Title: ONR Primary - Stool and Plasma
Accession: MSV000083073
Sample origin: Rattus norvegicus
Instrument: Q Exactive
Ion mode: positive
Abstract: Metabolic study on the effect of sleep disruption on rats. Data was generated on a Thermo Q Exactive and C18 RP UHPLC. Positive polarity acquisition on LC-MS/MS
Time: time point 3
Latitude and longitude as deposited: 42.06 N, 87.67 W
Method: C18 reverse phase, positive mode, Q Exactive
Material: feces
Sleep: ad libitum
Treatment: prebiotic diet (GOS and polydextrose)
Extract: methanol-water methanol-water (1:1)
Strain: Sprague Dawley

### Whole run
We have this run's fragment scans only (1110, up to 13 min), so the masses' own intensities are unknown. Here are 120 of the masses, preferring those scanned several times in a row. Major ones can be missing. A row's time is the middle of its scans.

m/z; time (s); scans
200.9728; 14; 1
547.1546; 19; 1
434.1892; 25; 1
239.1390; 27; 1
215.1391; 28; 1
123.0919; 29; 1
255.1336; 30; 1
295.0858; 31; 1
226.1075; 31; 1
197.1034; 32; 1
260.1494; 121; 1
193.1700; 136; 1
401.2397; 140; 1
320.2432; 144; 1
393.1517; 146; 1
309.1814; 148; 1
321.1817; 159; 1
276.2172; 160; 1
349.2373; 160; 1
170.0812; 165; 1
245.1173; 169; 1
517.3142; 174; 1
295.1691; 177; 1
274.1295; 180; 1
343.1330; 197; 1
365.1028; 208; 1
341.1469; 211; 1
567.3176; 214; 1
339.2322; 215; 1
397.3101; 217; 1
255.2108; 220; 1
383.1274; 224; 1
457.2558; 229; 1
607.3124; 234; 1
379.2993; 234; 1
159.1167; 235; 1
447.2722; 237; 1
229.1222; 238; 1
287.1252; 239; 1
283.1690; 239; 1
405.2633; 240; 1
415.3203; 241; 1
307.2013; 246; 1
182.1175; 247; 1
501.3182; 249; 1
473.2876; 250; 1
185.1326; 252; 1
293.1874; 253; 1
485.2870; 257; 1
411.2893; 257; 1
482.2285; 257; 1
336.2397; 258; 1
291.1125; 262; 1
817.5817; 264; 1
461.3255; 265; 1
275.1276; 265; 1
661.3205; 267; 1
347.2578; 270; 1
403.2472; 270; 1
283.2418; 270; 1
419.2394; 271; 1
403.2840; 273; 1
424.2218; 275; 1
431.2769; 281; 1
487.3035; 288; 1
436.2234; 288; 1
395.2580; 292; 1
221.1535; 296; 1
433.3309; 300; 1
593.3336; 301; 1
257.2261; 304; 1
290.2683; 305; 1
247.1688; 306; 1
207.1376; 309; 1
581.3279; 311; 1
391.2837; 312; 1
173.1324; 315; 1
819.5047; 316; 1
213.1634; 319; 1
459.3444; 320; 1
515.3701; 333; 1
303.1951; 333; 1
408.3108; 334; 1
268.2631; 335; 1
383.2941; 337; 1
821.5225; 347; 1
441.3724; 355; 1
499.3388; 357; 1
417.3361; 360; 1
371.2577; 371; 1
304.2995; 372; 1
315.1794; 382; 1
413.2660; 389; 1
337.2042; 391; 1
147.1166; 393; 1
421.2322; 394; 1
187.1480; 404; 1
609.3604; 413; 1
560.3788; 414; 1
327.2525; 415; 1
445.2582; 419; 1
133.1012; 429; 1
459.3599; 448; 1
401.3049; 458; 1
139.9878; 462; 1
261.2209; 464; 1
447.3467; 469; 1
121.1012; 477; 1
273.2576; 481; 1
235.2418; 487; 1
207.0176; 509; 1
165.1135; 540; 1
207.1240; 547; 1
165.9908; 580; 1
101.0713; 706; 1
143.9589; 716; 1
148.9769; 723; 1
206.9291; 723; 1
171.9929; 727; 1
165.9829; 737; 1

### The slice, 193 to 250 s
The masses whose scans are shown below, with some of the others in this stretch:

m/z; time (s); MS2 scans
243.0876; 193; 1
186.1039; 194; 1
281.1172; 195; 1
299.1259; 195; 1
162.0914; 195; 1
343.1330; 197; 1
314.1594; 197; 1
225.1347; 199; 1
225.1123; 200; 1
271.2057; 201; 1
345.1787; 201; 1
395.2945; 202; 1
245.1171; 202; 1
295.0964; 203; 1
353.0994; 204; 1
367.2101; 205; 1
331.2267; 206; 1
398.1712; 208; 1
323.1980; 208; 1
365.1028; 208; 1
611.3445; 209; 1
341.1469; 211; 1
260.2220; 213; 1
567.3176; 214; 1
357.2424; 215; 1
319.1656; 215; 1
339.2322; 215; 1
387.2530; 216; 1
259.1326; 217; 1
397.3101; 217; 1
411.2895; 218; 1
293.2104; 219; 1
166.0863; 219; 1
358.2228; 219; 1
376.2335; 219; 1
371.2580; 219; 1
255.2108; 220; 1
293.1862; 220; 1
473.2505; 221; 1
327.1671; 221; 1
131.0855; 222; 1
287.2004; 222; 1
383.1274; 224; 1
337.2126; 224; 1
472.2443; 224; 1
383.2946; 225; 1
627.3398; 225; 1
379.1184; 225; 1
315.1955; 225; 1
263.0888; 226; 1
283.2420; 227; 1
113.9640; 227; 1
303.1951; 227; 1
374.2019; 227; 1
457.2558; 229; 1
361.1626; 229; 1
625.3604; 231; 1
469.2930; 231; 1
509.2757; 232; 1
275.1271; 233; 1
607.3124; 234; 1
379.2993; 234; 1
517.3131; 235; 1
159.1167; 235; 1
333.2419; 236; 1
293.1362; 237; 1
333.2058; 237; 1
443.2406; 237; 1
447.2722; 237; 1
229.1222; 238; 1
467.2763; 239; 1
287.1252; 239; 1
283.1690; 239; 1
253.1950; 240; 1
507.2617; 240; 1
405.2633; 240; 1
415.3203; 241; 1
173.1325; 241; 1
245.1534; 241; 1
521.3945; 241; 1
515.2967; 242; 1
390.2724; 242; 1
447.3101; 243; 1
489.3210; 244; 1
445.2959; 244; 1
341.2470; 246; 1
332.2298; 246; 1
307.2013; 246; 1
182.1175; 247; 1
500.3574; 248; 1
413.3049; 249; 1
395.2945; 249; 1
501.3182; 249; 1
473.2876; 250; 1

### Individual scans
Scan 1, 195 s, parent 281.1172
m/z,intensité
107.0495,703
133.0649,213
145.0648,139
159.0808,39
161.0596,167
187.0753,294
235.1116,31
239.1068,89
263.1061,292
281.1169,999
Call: Assigned product ions: 187.0753 C12H11O2+, 107.0495 C7H7O+. The ion is C18H17O3+.

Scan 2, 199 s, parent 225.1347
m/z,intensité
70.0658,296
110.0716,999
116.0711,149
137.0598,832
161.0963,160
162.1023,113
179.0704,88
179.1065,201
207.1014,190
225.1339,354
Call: Assigned ions: 137.0598 C8H9O2+, 110.0716 C5H8N3+. Likely formula C10H16N4O2 ([M+H]+, ion C10H17N4O2+).

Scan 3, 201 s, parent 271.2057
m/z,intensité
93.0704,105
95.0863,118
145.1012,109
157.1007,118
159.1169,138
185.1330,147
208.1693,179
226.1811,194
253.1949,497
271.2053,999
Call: Fragment formulas: 253.1949 C19H25+, 185.1330 C14H17+, 159.1169 C12H15+, 95.0863 C7H11+. The ion is C19H27O+. Class: Steroids and steroid derivatives.

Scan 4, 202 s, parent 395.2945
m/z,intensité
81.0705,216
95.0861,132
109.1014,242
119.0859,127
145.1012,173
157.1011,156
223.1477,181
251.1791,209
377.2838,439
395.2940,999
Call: Assigned ions: 377.2838 C27H37O+, 251.1791 C19H23+, 109.1014 C8H13+, 81.0705 C6H9+. The ion is C27H39O2+.

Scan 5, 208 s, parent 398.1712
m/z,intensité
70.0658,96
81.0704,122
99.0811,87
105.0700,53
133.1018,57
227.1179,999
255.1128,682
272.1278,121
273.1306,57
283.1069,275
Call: Assigned ions: 272.1278 C16H18NO3+, 255.1128 C15H15N2O2+, 227.1179 C14H15N2O+, 81.0704 C6H9+. Likely formula C21H23N3O5 ([M+H]+, ion C21H24N3O5+). Class: Carboxylic acids and derivatives.

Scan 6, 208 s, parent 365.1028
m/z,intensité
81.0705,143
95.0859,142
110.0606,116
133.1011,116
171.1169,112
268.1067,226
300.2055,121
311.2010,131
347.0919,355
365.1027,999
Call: Mass differences fit H2O to 347.0919. Fragments with one fitting formula: 133.1011 C10H13+, 110.0606 C6H8NO+, 95.0859 C7H11+.

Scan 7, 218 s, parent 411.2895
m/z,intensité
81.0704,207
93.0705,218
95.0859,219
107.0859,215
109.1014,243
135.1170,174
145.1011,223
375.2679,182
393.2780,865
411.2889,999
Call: Mass differences fit 2 H2O to 375.2679. Peaks explained: 145.1011 C11H13+, 109.1014 C8H13+, 107.0859 C8H11+, 95.0859 C7H11+, 93.0705 C7H9+, 81.0704 C6H9+. The ion is C27H39O3+.

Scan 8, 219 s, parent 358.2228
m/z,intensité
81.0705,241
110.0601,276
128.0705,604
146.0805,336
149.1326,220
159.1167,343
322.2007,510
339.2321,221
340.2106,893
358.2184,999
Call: Fragments with one fitting formula: 149.1326 C11H17+, 128.0705 C6H10NO2+, 110.0601 C6H8NO+.

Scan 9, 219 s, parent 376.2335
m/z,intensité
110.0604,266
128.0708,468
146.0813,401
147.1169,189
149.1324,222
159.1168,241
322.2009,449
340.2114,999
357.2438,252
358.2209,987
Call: Peaks explained: 340.2114 C18H30NO5+, 322.2009 C18H28NO4+, 128.0708 C6H10NO2+. Likely formula C18H33NO7 ([M+H]+, ion C18H34NO7+).

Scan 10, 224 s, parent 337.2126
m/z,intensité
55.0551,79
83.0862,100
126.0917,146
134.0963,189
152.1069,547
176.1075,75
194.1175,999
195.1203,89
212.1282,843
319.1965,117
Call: Ion formula probably C21H30NaO2+. Another ion of the same compound would help confirm this. Some main peaks are unassigned, so the spectrum may be mixed.

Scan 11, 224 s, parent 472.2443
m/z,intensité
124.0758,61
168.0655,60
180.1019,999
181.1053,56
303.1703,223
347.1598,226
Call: Fragments with one fitting formula: 168.0655 C8H10NO3+, 124.0758 C7H10NO+. Tentative formulas, best first: C25H34N3O6+ 0.43.

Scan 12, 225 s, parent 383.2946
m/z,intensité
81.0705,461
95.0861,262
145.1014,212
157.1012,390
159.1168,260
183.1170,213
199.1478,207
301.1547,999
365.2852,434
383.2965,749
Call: Mass differences fit H2O to 365.2852. Peaks explained: 365.2852 C26H37O+, 81.0705 C6H9+. The ion is C26H39O2+. Class: Steroids and steroid derivatives.

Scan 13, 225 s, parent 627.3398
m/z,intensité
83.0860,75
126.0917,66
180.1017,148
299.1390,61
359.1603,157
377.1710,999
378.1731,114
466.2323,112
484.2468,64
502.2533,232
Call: Fragments: 377.1710 C19H25N2O6+, 359.1603 C19H23N2O5+, 299.1390 C17H19N2O3+, 180.1017 C10H14NO2+, 126.0917 C7H12NO+, 83.0860 C6H11+. Ion formula probably C33H47N4O8+.

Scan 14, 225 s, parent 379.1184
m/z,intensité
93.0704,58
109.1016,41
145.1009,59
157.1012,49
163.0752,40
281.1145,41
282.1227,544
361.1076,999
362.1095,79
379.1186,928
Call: Mass differences fit H2O to 361.1076. Fragments with one fitting formula: 145.1009 C11H13+, 93.0704 C7H9+. Tentative formulas, best first: C17H24NaO6S+ 0.20.

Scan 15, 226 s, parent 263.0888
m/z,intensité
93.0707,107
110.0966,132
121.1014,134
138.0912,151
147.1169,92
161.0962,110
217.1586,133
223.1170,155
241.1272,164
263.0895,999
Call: Ion formula probably C12H16NaO5+. This scan alone may not settle the call.

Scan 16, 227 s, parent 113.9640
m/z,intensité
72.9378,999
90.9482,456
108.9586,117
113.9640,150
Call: Reads as iron adduct ion (FeC2H4NO+).

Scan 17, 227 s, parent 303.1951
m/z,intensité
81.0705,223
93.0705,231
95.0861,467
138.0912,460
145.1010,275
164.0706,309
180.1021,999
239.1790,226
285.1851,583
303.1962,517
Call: Mass differences fit H2O to 285.1851, CH2O2 + H2O to 239.1790. Fragments with one fitting formula: 145.1010 C11H13+, 138.0912 C8H12NO+, 95.0861 C7H11+, 93.0705 C7H9+.

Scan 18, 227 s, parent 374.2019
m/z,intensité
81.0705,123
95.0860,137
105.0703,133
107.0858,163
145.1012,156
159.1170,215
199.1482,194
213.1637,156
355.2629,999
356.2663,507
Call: Fragments with one fitting formula: 159.1170 C12H15+, 145.1012 C11H13+, 107.0858 C8H11+, 105.0703 C8H9+, 95.0860 C7H11+.

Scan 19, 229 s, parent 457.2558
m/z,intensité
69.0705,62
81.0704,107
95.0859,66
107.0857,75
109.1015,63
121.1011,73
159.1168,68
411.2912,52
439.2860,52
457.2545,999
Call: Fragments: 159.1168 C12H15+, 107.0857 C8H11+, 95.0859 C7H11+, 81.0704 C6H9+. Ion formula probably C25H38NaO6+.

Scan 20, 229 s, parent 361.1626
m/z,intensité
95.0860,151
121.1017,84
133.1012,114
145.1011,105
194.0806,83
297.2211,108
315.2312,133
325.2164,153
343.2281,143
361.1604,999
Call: Ion formula probably C18H26NaO6+. Another ion of the same compound would help confirm this.

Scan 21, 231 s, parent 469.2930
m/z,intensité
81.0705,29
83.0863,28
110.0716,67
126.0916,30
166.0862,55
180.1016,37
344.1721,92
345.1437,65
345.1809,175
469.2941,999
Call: Ion formula probably C27H42NaO5+. Another ion of the same compound would help confirm this.

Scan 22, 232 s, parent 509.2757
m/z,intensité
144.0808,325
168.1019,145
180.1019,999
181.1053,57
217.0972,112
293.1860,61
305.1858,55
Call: Ion formula probably C28H37N4O5+. Another ion of the same compound would help confirm this.

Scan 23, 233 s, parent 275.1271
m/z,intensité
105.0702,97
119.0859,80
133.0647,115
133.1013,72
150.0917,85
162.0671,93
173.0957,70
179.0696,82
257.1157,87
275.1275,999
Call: Peaks explained: 133.0647 C9H9O+, 105.0702 C8H9+. Ion formula probably C16H19O4+.

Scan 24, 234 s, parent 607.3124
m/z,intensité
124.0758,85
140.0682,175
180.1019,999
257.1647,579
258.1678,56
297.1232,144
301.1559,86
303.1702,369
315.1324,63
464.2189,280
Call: Assigned ions: 464.2189 C26H30N3O5+, 303.1702 C17H23N2O3+, 257.1647 C16H21N2O+, 180.1019 C10H14NO2+. Ion formula probably C33H43N4O7+.

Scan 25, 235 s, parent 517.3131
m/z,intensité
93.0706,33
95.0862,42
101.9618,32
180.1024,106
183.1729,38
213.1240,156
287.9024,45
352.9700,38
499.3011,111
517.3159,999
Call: Tentative formulas, best first: C25H45N2O9+ 0.13.

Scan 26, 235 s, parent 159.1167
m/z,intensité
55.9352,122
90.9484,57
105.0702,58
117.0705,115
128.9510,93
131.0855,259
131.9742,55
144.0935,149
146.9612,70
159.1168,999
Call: Mass differences fit C2H4 to 131.0855, C3H6 to 117.0705. Ion formula probably C12H15+. This scan alone may not settle the call.

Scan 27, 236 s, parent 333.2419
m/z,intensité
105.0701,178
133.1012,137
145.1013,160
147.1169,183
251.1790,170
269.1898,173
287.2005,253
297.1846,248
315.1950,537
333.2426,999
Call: Mass differences fit C2H6O to 287.2005. Assigned product ions: 287.2005 C19H27O2+, 269.1898 C19H25O+, 147.1169 C11H15+, 105.0701 C8H9+. Likely formula C21H32O3 ([M+H]+, ion C21H33O3+). Class: Steroids and steroid derivatives.
Structure candidates for C21H32O3 [M+H]+, most likely first: Alfaxalone, CC(=O)C1CCC2C3CCC4CC(O)CCC4(C)C3C(=O)CC12C (0.14) | 5beta-dihydrodeoxycorticosterone, CC12CCC(=O)CC1CCC1C2CCC2(C)C(C(=O)CO)CCC12 (0.10) | CC(O)C1CCC2C3C(=O)C=C4CC(O)CCC4(C)C3CCC12C (0.07) | oxymetholone, CC12CC(=CO)C(=O)CC1CCC1C2CCC2(C)C1CCC2(C)O (0.05) | something else (0.64)

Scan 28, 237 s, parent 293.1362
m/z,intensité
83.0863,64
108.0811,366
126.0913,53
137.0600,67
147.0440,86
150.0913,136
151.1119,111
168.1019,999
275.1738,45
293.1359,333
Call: Ion formula probably C14H22NaO5+. This scan alone may not settle the call. Some main peaks are unassigned, so the spectrum may be mixed.

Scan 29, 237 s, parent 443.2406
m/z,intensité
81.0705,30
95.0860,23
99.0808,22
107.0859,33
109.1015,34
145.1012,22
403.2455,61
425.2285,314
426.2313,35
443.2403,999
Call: Assigned ions: 109.1015 C8H13+, 107.0859 C8H11+, 95.0860 C7H11+, 81.0705 C6H9+. Likely formula C24H36O6 ([M+Na]+, ion C24H36NaO6+).

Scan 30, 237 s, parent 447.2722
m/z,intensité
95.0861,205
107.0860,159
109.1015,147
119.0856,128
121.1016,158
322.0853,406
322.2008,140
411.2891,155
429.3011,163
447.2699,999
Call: Fragment formulas: 107.0860 C8H11+, 95.0861 C7H11+. Likely formula C24H40O6 ([M+Na]+, ion C24H40NaO6+).

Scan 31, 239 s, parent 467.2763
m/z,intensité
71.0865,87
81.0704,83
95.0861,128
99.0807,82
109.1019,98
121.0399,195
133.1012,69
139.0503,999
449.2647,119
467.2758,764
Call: Ion formula probably C24H39N2O7+. This scan alone may not settle the call.

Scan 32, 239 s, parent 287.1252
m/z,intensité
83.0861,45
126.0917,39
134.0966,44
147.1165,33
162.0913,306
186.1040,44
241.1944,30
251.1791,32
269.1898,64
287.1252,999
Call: Assigned product ions: 147.1165 C11H15+, 83.0861 C6H11+. Likely formula C15H20O4 ([M+Na]+, ion C15H20NaO4+).

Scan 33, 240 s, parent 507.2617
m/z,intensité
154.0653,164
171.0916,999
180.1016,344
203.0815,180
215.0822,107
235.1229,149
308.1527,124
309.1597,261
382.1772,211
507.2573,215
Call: Peaks explained: 180.1016 C10H14NO2+, 171.0916 C11H11N2+. Ion formula probably C28H35N4O5+.

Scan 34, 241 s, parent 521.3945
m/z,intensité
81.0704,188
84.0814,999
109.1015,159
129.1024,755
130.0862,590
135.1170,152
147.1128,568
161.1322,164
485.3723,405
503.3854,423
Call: Likely formula C30H52N2O5 ([M+H]+, ion C30H53N2O5+). Class: Steroids and steroid derivatives.

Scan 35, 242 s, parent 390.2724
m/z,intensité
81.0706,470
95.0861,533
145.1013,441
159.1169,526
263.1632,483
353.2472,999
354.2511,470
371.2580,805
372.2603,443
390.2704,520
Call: Ion formula probably C24H37O4+. What was isolated is the M+1 isotope of that ion.

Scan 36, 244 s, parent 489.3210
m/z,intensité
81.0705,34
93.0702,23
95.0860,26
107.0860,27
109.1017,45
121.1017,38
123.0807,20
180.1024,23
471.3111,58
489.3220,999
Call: Assigned ions: 471.3111 C29H43O5+, 109.1017 C8H13+, 107.0860 C8H11+, 95.0860 C7H11+, 93.0702 C7H9+, 81.0705 C6H9+. The ion is C29H45O6+.
Structure candidates for C29H44O6 [M+H]+, most likely first: Camphoratin A, C=C(CCC(C)C1CCC2C3=C(C(=O)C(O)C21C)C1(C)CCC(O)C(C)C1CC3O)C(C)C(=O)O (0.06) | CC(=O)OC1CCC2(C)C(CCC3C2CC(=O)C2(C)C3CC3(O)OC4(CCC(C)CO4)C(C)C32)C1 (0.04) | something else (0.90)

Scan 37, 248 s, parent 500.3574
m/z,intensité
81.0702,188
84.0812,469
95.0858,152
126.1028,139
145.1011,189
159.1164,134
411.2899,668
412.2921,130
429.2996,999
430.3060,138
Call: Assigned ions: 429.2996 C27H41O4+, 411.2899 C27H39O3+, 145.1011 C11H13+, 81.0702 C6H9+. The ion is C27H50NO7+. Class: Steroids and steroid derivatives.

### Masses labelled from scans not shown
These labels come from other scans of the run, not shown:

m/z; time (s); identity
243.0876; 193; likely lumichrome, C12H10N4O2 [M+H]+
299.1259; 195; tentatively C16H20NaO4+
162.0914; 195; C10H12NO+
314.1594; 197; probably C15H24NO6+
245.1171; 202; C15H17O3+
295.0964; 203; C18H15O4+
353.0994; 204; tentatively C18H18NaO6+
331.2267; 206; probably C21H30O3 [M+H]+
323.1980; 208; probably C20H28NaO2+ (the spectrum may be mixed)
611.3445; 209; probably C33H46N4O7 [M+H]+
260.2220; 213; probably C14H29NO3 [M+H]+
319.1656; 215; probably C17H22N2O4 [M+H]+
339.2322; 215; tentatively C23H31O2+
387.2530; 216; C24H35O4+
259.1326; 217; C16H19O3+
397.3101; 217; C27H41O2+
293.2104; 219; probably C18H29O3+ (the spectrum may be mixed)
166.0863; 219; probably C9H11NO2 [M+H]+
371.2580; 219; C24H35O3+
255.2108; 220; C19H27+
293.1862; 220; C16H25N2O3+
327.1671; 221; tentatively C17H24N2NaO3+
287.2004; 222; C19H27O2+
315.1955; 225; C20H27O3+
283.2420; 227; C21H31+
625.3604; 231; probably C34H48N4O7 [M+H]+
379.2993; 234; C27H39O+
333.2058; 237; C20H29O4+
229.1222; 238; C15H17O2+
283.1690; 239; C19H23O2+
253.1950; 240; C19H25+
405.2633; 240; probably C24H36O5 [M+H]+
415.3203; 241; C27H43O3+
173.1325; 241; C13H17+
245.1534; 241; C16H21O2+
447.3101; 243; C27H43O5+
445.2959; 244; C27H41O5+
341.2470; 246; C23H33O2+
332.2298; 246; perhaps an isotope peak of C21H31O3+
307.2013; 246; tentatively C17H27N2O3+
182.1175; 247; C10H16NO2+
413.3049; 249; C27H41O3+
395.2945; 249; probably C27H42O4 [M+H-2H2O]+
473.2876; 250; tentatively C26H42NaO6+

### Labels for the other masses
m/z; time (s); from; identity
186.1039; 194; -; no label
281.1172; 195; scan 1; C18H17O3+
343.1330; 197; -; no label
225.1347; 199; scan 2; probably C10H16N4O2 [M+H]+
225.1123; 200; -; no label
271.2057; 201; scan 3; C19H27O+
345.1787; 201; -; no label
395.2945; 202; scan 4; C27H39O2+
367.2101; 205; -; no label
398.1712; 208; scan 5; probably C21H23N3O5 [M+H]+
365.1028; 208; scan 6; no label
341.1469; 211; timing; probably [M+Na]+ of the molecule that gives 319.1656 (C17H22N2O4)
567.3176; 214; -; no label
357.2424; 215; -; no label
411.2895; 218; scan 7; C27H39O3+
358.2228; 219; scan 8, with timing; probably [M+H-H2O]+ of the molecule that gives 376.2335 (C18H33NO7)
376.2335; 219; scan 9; probably C18H33NO7 [M+H]+
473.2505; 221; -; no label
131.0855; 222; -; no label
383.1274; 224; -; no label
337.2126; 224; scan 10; tentatively C21H30NaO2+ (the spectrum may be mixed)
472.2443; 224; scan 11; no label
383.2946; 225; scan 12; C26H39O2+
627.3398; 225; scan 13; tentatively C33H47N4O8+
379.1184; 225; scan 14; no label
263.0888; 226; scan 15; tentatively C12H16NaO5+
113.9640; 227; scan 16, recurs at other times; probably an iron adduct ion (perhaps background, or a peak's tail)
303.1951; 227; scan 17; no label
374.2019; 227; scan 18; no label
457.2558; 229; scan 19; tentatively C25H38NaO6+
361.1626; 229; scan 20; tentatively C18H26NaO6+
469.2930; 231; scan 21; tentatively C27H42NaO5+
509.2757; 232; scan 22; tentatively C28H37N4O5+
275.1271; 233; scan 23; tentatively C16H19O4+
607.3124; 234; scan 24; tentatively C33H43N4O7+
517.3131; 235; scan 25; no label
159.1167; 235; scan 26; tentatively C12H15+
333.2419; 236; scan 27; probably C21H32O3 [M+H]+
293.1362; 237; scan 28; tentatively C14H22NaO5+ (the spectrum may be mixed)
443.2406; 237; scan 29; probably C24H36O6 [M+Na]+
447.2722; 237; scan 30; probably C24H40O6 [M+Na]+
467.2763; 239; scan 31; tentatively C24H39N2O7+
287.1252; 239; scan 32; probably C15H20O4 [M+Na]+
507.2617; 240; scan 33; tentatively C28H35N4O5+
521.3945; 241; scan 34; probably C30H52N2O5 [M+H]+
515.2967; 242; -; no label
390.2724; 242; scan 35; perhaps an isotope peak of C24H37O4+
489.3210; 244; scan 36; C29H45O6+
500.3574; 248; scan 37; C27H50NO7+
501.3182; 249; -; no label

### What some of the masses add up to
- At 215 s, 2 masses probably come from one molecule, C17H22N2O4: 319.1656 [M+H]+ and 341.1469 [M+Na]+.
- At 219 s, 2 masses probably come from one molecule, C18H33NO7: 376.2335 [M+H]+ and 358.2228 [M+H-H2O]+.